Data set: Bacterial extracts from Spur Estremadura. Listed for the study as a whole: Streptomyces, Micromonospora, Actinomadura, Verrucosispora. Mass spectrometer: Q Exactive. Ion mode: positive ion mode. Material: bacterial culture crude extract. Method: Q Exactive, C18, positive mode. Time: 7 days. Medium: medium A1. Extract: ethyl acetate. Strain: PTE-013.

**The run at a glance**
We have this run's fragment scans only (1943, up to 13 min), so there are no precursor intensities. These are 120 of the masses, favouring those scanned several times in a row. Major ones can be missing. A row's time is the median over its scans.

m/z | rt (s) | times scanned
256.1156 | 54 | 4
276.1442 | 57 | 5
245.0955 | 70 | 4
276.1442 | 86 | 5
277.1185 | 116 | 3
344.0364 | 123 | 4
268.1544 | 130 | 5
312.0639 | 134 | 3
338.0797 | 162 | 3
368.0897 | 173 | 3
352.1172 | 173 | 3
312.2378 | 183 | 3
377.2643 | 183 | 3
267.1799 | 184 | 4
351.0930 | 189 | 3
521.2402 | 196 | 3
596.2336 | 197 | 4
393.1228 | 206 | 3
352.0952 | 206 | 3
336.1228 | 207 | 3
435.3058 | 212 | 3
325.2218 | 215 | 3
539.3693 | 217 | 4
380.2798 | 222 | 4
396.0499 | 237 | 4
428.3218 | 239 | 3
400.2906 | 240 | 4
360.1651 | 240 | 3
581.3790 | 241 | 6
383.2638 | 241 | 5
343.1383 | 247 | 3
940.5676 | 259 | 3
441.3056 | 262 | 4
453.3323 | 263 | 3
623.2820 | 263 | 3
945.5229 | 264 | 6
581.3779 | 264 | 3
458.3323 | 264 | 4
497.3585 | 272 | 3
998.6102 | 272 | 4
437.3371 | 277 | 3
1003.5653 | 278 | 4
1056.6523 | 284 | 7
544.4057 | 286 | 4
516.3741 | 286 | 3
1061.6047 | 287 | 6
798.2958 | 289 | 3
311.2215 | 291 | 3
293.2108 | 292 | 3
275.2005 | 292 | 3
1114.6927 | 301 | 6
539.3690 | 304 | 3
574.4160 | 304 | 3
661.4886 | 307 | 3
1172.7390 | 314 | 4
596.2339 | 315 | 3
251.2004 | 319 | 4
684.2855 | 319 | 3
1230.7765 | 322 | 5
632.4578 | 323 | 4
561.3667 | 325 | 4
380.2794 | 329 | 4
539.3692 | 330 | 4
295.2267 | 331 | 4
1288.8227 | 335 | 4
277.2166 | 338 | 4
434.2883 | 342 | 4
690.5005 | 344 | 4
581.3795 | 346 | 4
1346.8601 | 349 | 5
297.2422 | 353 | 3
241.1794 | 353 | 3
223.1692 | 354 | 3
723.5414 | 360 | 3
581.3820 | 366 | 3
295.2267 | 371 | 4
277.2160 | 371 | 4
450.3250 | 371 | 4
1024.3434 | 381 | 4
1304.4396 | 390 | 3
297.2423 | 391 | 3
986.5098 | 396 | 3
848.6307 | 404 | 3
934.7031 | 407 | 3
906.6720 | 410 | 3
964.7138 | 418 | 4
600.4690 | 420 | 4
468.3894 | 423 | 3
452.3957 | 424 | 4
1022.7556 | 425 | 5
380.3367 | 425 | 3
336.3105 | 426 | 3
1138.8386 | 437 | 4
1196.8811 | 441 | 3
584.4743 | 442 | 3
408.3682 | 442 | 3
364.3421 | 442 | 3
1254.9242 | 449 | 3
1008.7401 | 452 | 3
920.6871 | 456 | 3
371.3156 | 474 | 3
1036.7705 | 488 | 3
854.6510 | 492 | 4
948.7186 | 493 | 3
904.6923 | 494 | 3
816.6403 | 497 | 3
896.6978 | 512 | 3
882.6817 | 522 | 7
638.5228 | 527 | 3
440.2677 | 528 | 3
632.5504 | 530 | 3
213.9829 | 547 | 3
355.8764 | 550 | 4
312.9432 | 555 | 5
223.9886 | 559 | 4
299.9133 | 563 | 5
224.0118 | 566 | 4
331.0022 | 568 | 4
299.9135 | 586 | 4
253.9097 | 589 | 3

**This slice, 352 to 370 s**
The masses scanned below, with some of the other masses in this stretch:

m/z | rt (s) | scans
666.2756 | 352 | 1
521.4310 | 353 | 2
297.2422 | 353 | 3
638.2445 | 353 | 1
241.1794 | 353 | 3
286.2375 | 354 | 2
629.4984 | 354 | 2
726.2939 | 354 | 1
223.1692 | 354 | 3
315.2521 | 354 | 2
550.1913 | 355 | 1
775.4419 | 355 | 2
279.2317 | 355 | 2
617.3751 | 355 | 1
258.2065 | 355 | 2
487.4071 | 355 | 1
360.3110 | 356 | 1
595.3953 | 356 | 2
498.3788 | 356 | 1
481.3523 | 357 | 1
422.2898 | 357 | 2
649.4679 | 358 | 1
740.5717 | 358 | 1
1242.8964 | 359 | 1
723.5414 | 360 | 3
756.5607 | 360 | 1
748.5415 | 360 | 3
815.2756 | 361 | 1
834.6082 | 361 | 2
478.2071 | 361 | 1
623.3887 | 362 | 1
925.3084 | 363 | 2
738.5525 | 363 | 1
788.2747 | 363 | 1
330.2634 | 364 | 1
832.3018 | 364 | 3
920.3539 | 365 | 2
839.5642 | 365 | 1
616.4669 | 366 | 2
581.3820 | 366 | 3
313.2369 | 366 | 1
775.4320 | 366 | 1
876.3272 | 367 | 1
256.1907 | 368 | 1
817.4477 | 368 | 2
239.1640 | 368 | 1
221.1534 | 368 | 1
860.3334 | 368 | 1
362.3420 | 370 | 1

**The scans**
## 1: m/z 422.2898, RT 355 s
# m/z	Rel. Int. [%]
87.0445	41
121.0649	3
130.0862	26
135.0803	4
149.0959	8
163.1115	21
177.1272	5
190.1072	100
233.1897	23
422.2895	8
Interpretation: Best ion formula, uncertain: C24H40NO5+. (p = 0.89).
Assigned peaks:
87.0445: C4H7O2+
130.0862: C6H12NO2+
149.0959: C10H13O+
163.1115: C11H15O+
177.1272: C12H17O+
190.1072: C8H16NO4+
233.1897: C16H25O+
422.2895: C24H40NO5+ precursor

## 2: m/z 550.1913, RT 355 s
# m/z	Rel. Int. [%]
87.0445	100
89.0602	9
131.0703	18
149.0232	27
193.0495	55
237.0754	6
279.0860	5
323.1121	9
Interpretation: Ion C26H32NO12+, likely [M+NH4]+ of C26H28O12; structure open. (p = 1.00). Class: Carboxylic acids and derivatives.
Chance of each structure for C26H28O12 [M+NH4]+:
17% CC(=O)OCCOCCOC(=O)c1ccccc1C(=O)OCCOCCOC(=O)c1ccccc1C(=O)O (in silico)
83% other
Assigned peaks:
87.0445: C4H7O2+
89.0602: C4H9O2+
131.0703: C6H11O3+
149.0232: C8H5O3+
193.0495: C10H9O4+
237.0754: C12H13O5+
279.0860: C14H15O6+
323.1121: C16H19O7+

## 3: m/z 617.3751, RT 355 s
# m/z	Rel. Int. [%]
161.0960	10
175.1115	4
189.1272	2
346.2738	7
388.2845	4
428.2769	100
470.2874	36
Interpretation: Best ion formula, uncertain: C32H54N2NaO8+. Another ion of the same compound would help confirm this. (p = 0.52).
Assigned peaks:
161.0960: C11H13O+
175.1115: C12H15O+
346.2738: C22H36NO2+
428.2769: C24H39NNaO4+
470.2874: C26H41NNaO5+

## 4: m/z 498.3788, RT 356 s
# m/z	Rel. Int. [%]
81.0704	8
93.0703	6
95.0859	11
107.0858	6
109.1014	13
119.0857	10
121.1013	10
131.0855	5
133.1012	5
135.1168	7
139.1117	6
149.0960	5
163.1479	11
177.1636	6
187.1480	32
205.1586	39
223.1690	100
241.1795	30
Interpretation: Best ion formula, uncertain: C28H52NO6+. (p = 0.78).
Assigned peaks:
81.0704: C6H9+
93.0703: C7H9+
95.0859: C7H11+
107.0858: C8H11+
109.1014: C8H13+
119.0857: C9H11+
121.1013: C9H13+
131.0855: C10H11+
133.1012: C10H13+
135.1168: C10H15+
139.1117: C9H15O+
149.0960: C10H13O+
163.1479: C12H19+
177.1636: C13H21+
187.1480: C14H19+
205.1586: C14H21O+
223.1690: C14H23O2+
241.1795: C14H25O3+

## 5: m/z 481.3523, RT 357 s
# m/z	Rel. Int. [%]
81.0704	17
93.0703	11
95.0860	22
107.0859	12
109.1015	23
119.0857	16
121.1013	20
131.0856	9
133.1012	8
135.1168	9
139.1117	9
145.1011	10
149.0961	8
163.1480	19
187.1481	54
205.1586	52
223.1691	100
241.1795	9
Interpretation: The ion is C28H49O6+. (p = 1.00).
Assigned peaks:
81.0704: C6H9+
93.0703: C7H9+
95.0860: C7H11+
107.0859: C8H11+
109.1015: C8H13+
119.0857: C9H11+
121.1013: C9H13+
131.0856: C10H11+
133.1012: C10H13+
135.1168: C10H15+
139.1117: C9H15O+
145.1011: C11H13+
149.0961: C10H13O+
163.1480: C12H19+
187.1481: C14H19+
205.1586: C14H21O+
223.1691: C14H23O2+
241.1795: C14H25O3+

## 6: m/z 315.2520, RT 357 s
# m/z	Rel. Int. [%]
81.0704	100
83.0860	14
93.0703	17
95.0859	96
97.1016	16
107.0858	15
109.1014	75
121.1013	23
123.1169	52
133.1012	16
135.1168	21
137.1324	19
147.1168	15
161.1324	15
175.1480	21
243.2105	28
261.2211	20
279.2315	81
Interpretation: Ion C18H35O4+, likely [M+H]+ of C18H34O4; structure open. (p = 0.81).
Chance of each structure for C18H34O4 [M+H]+:
10% 18-hydroxy-(9,10)-epoxy-octadecanoate, O=C(O)CCCCCCCC1OC1CCCCCCCCO
90% other
Assigned peaks:
81.0704: C6H9+
83.0860: C6H11+
93.0703: C7H9+
95.0859: C7H11+
97.1016: C7H13+
107.0858: C8H11+
109.1014: C8H13+
121.1013: C9H13+
123.1169: C9H15+
133.1012: C10H13+
135.1168: C10H15+
137.1324: C10H17+
147.1168: C11H15+
161.1324: C12H17+
243.2105: C18H27+
261.2211: C18H29O+
279.2315: C18H31O2+

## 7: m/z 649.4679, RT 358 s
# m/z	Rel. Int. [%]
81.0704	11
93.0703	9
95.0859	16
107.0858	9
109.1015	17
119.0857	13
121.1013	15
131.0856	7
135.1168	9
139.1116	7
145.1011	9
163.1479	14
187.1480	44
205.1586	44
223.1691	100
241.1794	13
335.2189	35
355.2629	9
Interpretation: Best ion formula, uncertain: C38H65O8+. (p = 0.79).
Assigned peaks:
81.0704: C6H9+
93.0703: C7H9+
95.0859: C7H11+
107.0858: C8H11+
109.1015: C8H13+
119.0857: C9H11+
121.1013: C9H13+
131.0856: C10H11+
135.1168: C10H15+
139.1116: C9H15O+
145.1011: C11H13+
163.1479: C12H19+
187.1480: C14H19+
205.1586: C14H21O+
223.1691: C14H23O2+
241.1794: C14H25O3+
355.2629: C24H35O2+

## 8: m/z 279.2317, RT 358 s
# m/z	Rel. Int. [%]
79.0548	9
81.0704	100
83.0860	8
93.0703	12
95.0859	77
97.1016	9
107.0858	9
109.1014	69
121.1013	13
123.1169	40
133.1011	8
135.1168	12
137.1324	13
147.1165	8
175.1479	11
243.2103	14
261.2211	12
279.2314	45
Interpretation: Comes out with scan 6, and together they fit one molecule, C18H34O4, as [M+H]+ there and [M+H-2H2O]+ here. Going by this scan only: FA 18:3, C18H30O2, [M+H]+ (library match). (fatty acid).
Assigned peaks:
79.0548: C6H7+
81.0704: C6H9+
83.0860: C6H11+
93.0703: C7H9+
95.0859: C7H11+
97.1016: C7H13+
107.0858: C8H11+
109.1014: C8H13+
121.1013: C9H13+
123.1169: C9H15+
133.1011: C10H13+
135.1168: C10H15+
137.1324: C10H17+
147.1165: C11H15+
243.2103: C18H27+
261.2211: C18H29O+
279.2314: C18H31O2+ precursor

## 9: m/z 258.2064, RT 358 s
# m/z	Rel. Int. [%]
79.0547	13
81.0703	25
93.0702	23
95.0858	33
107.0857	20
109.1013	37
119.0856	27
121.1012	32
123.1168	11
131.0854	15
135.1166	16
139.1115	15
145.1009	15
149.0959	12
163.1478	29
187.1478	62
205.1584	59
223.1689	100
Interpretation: Ion C14H28NO3+, likely [M+NH4]+ of C14H24O3; structure open. (p = 0.92).
Assigned peaks:
79.0547: C6H7+
81.0703: C6H9+
93.0702: C7H9+
95.0858: C7H11+
107.0857: C8H11+
109.1013: C8H13+
119.0856: C9H11+
121.1012: C9H13+
123.1168: C9H15+
131.0854: C10H11+
135.1166: C10H15+
139.1115: C9H15O+
145.1009: C11H13+
163.1478: C12H19+
187.1478: C14H19+
205.1584: C14H21O+
223.1689: C14H23O2+

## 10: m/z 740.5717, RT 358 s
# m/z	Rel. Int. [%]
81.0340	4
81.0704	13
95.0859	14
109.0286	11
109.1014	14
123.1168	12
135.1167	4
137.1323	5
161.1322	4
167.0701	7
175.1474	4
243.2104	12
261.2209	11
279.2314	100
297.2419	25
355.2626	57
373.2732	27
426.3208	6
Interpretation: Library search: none. Formula: undetermined. Fragments with one fitting formula: 137.1323 C10H17+, 123.1168 C9H15+, 109.1014 C8H13+, 109.0286 C6H5O2+, 95.0859 C7H11+, 81.0704 C6H9+.

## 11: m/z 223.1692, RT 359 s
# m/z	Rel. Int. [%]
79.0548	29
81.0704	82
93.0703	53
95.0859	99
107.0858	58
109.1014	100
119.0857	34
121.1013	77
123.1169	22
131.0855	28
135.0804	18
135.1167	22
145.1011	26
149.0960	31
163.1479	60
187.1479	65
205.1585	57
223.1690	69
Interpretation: Appears at about the same time as scan 9, and the two masses fit one molecule, C14H24O3, as [M+NH4]+ there and [M+H-H2O]+ here. That would make the ion C14H23O2+.
Assigned peaks:
79.0548: C6H7+
81.0704: C6H9+
93.0703: C7H9+
95.0859: C7H11+
107.0858: C8H11+
109.1014: C8H13+
119.0857: C9H11+
121.1013: C9H13+
123.1169: C9H15+
135.0804: C9H11O+
135.1167: C10H15+
145.1011: C11H13+
149.0960: C10H13O+
163.1479: C12H19+
187.1479: C14H19+
205.1585: C14H21O+
223.1690: C14H23O2+ precursor

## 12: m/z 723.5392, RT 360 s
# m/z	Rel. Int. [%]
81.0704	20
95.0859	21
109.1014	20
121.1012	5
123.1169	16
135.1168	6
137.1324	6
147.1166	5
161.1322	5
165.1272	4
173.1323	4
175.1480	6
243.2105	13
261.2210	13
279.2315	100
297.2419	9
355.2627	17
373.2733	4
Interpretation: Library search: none. Tentative formulas, best first: C42H75O9+ 0.82. Top candidate: [M+H]+ of C42H74O9. If C42H75O9+: fragments: 373.2733 C24H37O3+, 355.2627 C24H35O2+, 297.2419 C18H33O3+, 279.2315 C18H31O2+, 261.2210 C18H29O+, 243.2105 C18H27+, 175.1480 C13H19+, 173.1323 C13H17+, 161.1322 C12H17+, 147.1166 C11H15+, 137.1324 C10H17+, 135.1168 C10H15+, 123.1169 C9H15+, 121.1012 C9H13+, 109.1014 C8H13+, 95.0859 C7H11+, 81.0704 C6H9+.

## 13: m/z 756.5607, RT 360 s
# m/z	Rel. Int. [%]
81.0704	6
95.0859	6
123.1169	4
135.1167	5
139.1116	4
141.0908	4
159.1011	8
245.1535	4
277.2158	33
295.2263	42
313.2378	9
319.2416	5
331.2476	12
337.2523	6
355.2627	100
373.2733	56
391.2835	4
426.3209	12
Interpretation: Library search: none. Tentative formulas, best first: C42H78NO10+ 0.79. Top candidate: [M+H]+ of C42H77NO10. If C42H78NO10+: peaks explained: 426.3209 C24H44NO5+, 391.2835 C24H39O4+, 373.2733 C24H37O3+, 355.2627 C24H35O2+, 337.2523 C24H33O+, 331.2476 C18H35O5+, 319.2416 C24H31+, 313.2378 C18H33O4+, 295.2263 C18H31O3+, 277.2158 C18H29O2+, 245.1535 C16H21O2+, 159.1011 C8H15O3+, 141.0908 C8H13O2+, 139.1116 C9H15O+, 135.1167 C10H15+, 95.0859 C7H11+, 81.0704 C6H9+.

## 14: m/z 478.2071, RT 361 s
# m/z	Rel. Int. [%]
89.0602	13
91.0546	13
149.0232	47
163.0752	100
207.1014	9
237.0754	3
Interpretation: C24H32NO9+ fits the precursor's mass; [M+NH4]+ of C24H28O9. Structure not assigned.
Assigned peaks:
89.0602: C4H9O2+
91.0546: C7H7+
149.0232: C8H5O3+
163.0752: C10H11O2+
207.1014: C12H15O3+

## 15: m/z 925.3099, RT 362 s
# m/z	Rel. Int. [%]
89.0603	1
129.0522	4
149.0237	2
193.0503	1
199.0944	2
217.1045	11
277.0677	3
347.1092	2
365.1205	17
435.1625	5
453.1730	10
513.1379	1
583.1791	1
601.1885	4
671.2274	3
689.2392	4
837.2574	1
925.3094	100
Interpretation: Ion C44H54NaO20+, likely [M+Na]+ of C44H54O20; structure open. (p = 0.96). Class: Benzene and substituted derivatives.
Chance of each structure for C44H54O20 [M+Na]+:
22% O=C(OCCOCCO)c1ccccc1C(=O)OCCOCCOC(=O)c1ccccc1C(=O)OCCOCCOC(=O)c1ccccc1C(=O)OCCOCCOCCOCCO (in silico)
78% other
Assigned peaks:
89.0603: C4H9O2+
129.0522: C4H10NaO3+
149.0237: C8H5O3+
193.0503: C10H9O4+
199.0944: C8H16NaO4+
217.1045: C8H18NaO5+
277.0677: C12H14NaO6+
347.1092: C16H20NaO7+
365.1205: C16H22NaO8+
435.1625: C20H28NaO9+
453.1730: C20H30NaO10+
601.1885: C28H34NaO13+
925.3094: C44H54NaO20+ precursor

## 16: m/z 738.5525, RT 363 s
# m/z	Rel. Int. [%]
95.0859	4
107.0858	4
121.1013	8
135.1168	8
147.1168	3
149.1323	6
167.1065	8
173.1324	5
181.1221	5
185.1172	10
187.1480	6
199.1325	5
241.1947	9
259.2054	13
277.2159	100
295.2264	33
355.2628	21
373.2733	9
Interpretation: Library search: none. Tentative formulas, best first: C42H76NO9+ 0.55. Top candidate: [M+H]+ of C42H75NO9. If C42H76NO9+: assigned product ions: 373.2733 C24H37O3+, 355.2628 C24H35O2+, 295.2264 C18H31O3+, 277.2159 C18H29O2+, 259.2054 C18H27O+, 241.1947 C18H25+, 199.1325 C11H19O3+, 187.1480 C14H19+, 185.1172 C10H17O3+, 181.1221 C11H17O2+, 173.1324 C13H17+, 167.1065 C10H15O2+, 149.1323 C11H17+, 135.1168 C10H15+, 121.1013 C9H13+, 95.0859 C7H11+.

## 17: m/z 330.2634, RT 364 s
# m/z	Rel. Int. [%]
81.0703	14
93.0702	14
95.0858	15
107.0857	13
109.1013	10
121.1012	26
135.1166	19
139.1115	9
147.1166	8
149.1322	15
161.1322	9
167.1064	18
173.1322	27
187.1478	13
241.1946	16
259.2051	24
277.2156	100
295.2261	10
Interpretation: Ion C18H36NO4+, likely [M+NH4]+ of C18H32O4; structure open. (p = 0.90). Class: Fatty Acyls.
Assigned peaks:
81.0703: C6H9+
93.0702: C7H9+
95.0858: C7H11+
107.0857: C8H11+
109.1013: C8H13+
121.1012: C9H13+
135.1166: C10H15+
139.1115: C9H15O+
147.1166: C11H15+
149.1322: C11H17+
161.1322: C12H17+
167.1064: C10H15O2+
173.1322: C13H17+
241.1946: C18H25+
259.2051: C18H27O+
277.2156: C18H29O2+
295.2261: C18H31O3+

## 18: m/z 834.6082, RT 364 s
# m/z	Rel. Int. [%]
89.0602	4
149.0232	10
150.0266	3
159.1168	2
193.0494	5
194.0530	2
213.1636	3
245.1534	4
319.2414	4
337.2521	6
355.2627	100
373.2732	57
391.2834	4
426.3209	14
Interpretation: The ion is C48H84NO10+. (p = 0.95).
Assigned peaks:
149.0232: C8H5O3+
193.0494: C10H9O4+
319.2414: C24H31+
337.2521: C24H33O+
355.2627: C24H35O2+
373.2732: C24H37O3+
426.3209: C24H44NO5+

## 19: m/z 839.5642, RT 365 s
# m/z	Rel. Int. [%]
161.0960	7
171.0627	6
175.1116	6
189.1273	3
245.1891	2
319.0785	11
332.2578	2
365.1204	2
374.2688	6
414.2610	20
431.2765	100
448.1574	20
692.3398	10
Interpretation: Best ion formula, uncertain: C48H80NaO10+. (p = 0.88).
Assigned peaks:
161.0960: C11H13O+
171.0627: C6H12NaO4+
175.1116: C12H15O+
319.0785: C14H16NaO7+
414.2610: C22H38O7+•
431.2765: C24H40NaO5+

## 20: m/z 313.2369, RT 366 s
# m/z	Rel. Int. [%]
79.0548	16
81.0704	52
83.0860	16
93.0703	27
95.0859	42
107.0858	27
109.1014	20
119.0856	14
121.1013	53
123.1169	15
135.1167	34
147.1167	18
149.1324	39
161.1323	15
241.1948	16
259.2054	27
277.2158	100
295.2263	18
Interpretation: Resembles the [M+H-H2O]+ spectrum of FA 18:2;O3 (m/z 311.2217); the precursor differs by +H2. Ion formula C18H33O4+. Reads as two more hydrogens (a reduced form). Treat the relationship as a lead only.
Assigned peaks:
79.0548: C6H7+
81.0704: C6H9+
83.0860: C6H11+
93.0703: C7H9+
95.0859: C7H11+
107.0858: C8H11+
109.1014: C8H13+
119.0856: C9H11+
121.1013: C9H13+
123.1169: C9H15+
135.1167: C10H15+
147.1167: C11H15+
149.1324: C11H17+
161.1323: C12H17+
241.1948: C18H25+
259.2054: C18H27O+
277.2158: C18H29O2+
295.2263: C18H31O3+

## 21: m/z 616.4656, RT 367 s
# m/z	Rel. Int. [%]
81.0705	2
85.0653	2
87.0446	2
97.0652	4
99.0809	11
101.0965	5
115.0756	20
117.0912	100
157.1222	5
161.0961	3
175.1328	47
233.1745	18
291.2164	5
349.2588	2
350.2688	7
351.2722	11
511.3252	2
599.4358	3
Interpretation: [M+NH4]+ of C30H62O11: PPG (10), CC(O)COC(C)COC(C)COC(C)COC(C)COC(C)COC(C)COC(C)COC(C)COC(C)CO, or an isomer much like it. (p = 0.94). Class: Organooxygen compounds.
Chance of each structure for C30H62O11 [M+NH4]+:
47% PPG (10), CC(O)COC(C)COC(C)COC(C)COC(C)COC(C)COC(C)COC(C)COC(C)COC(C)CO
10% CC(O)COC(C)COC(C)COC(C)COC(C)COCC(C)OCC(C)OCC(C)OCC(C)OCC(C)O
43% other
Assigned peaks:
99.0809: C6H11O+
101.0965: C6H13O+
115.0756: C6H11O2+
117.0912: C6H13O2+
157.1222: C9H17O2+
175.1328: C9H19O3+
233.1745: C12H25O4+
291.2164: C15H31O5+

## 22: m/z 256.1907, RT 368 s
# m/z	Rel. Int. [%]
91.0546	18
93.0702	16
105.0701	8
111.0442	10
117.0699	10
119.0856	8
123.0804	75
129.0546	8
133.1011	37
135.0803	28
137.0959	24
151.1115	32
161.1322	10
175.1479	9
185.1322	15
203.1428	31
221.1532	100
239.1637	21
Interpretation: The ion is C14H26NO3+. (p = 1.00).
Assigned peaks:
91.0546: C7H7+
93.0702: C7H9+
105.0701: C8H9+
111.0442: C6H7O2+
117.0699: C9H9+
119.0856: C9H11+
123.0804: C8H11O+
129.0546: C6H9O3+
133.1011: C10H13+
135.0803: C9H11O+
137.0959: C9H13O+
151.1115: C10H15O+
161.1322: C12H17+
175.1479: C13H19+
185.1322: C14H17+
203.1428: C14H19O+
221.1532: C14H21O2+
239.1637: C14H23O3+

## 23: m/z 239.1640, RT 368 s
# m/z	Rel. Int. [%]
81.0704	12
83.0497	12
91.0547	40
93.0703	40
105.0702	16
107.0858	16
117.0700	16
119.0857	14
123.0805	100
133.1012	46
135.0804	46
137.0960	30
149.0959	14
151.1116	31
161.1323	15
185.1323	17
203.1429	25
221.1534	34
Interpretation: The ion is C14H23O3+. (p = 1.00).
Assigned peaks:
81.0704: C6H9+
83.0497: C5H7O+
91.0547: C7H7+
93.0703: C7H9+
105.0702: C8H9+
107.0858: C8H11+
117.0700: C9H9+
119.0857: C9H11+
123.0805: C8H11O+
133.1012: C10H13+
135.0804: C9H11O+
137.0960: C9H13O+
149.0959: C10H13O+
151.1116: C10H15O+
161.1323: C12H17+
185.1323: C14H17+
203.1429: C14H19O+
221.1534: C14H21O2+

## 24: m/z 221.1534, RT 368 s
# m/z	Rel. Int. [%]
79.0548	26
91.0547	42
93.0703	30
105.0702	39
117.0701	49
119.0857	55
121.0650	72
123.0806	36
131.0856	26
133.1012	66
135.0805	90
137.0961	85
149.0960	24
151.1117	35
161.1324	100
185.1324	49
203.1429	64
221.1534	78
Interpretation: The ion is C14H21O2+. (p = 1.00).
Assigned peaks:
79.0548: C6H7+
91.0547: C7H7+
93.0703: C7H9+
105.0702: C8H9+
117.0701: C9H9+
119.0857: C9H11+
121.0650: C8H9O+
123.0806: C8H11O+
131.0856: C10H11+
133.1012: C10H13+
135.0805: C9H11O+
137.0961: C9H13O+
149.0960: C10H13O+
151.1117: C10H15O+
161.1324: C12H17+
185.1324: C14H17+
203.1429: C14H19O+
221.1534: C14H21O2+ precursor

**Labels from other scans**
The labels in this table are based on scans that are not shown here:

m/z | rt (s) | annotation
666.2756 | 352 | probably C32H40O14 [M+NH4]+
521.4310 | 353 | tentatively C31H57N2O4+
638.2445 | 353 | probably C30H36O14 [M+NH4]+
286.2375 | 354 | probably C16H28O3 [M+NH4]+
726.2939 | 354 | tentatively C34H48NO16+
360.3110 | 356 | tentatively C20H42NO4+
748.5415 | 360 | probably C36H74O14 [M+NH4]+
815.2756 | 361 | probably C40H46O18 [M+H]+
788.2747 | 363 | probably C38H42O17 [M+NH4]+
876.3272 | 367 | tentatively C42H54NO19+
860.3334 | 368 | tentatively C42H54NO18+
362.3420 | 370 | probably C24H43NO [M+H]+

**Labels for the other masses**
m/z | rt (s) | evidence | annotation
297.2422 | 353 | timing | probably [M+H-H2O]+ of the molecule that gives 315.2521 (C18H34O4)
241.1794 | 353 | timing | probably [M+H]+ of the molecule that gives 258.2065 (C14H24O3)
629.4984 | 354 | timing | probably [2M+H]+ of the molecule that gives 315.2521 (C18H34O4)
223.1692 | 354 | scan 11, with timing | probably [M+H-H2O]+ of the molecule that gives 258.2065 (C14H24O3)
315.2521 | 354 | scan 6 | probably C18H34O4 [M+H]+
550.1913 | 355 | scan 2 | probably C26H28O12 [M+NH4]+
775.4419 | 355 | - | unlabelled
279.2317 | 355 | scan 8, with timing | putatively FA 18:3, C18H30O2 [M+H]+, though it may just be [M+H-2H2O]+ of the molecule that gives 315.2521 (C18H34O4)
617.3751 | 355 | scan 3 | tentatively C32H54N2NaO8+
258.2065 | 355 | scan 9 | probably C14H24O3 [M+NH4]+
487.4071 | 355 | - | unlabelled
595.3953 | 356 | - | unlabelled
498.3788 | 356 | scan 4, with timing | probably [2M+NH4]+ of the molecule that gives 258.2065 (C14H24O3)
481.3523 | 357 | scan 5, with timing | probably [2M+H]+ of the molecule that gives 258.2065 (C14H24O3)
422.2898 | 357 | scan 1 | tentatively C24H40NO5+
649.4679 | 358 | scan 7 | tentatively C38H65O8+
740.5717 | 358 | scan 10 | unlabelled
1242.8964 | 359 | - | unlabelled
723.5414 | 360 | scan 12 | unlabelled
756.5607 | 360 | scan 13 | unlabelled
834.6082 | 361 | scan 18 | C48H84NO10+
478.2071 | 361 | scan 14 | probably C24H28O9 [M+NH4]+
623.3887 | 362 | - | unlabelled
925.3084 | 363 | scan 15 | probably C44H54O20 [M+Na]+
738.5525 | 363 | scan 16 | unlabelled
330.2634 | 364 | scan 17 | probably C18H32O4 [M+NH4]+
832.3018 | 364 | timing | probably [M+NH4]+ of the molecule that gives 815.2756 (C40H46O18)
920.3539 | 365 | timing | probably [M+NH4]+ of the molecule that gives 925.3084 (C44H54O20)
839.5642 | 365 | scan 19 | tentatively C48H80NaO10+
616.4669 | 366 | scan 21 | PPG (10) or an isomer, C30H62O11 [M+NH4]+, usually a lab contaminant
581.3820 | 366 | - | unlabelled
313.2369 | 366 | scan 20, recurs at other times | C18H33O4+ (perhaps background, or a peak's tail)
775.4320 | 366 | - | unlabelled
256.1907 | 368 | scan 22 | C14H26NO3+
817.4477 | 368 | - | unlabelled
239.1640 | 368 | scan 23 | C14H23O3+
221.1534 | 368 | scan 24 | C14H21O2+

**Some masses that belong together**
- At 354 s, 3 masses probably come from one molecule, C18H34O4: 315.2521 [M+H]+, 297.2422 [M+H-H2O]+ and 629.4984 [2M+H]+.
- At 355 s, 5 masses probably come from one molecule, C14H24O3: 258.2065 [M+NH4]+, 241.1794 [M+H]+, 223.1692 [M+H-H2O]+, 481.3523 [2M+H]+ and 498.3788 [2M+NH4]+.
- At 361 s, 2 masses probably come from one molecule, C40H46O18: 815.2756 [M+H]+ and 832.3018 [M+NH4]+.
- At 363 s, 2 masses probably come from one molecule, C44H54O20: 925.3084 [M+Na]+ and 920.3539 [M+NH4]+.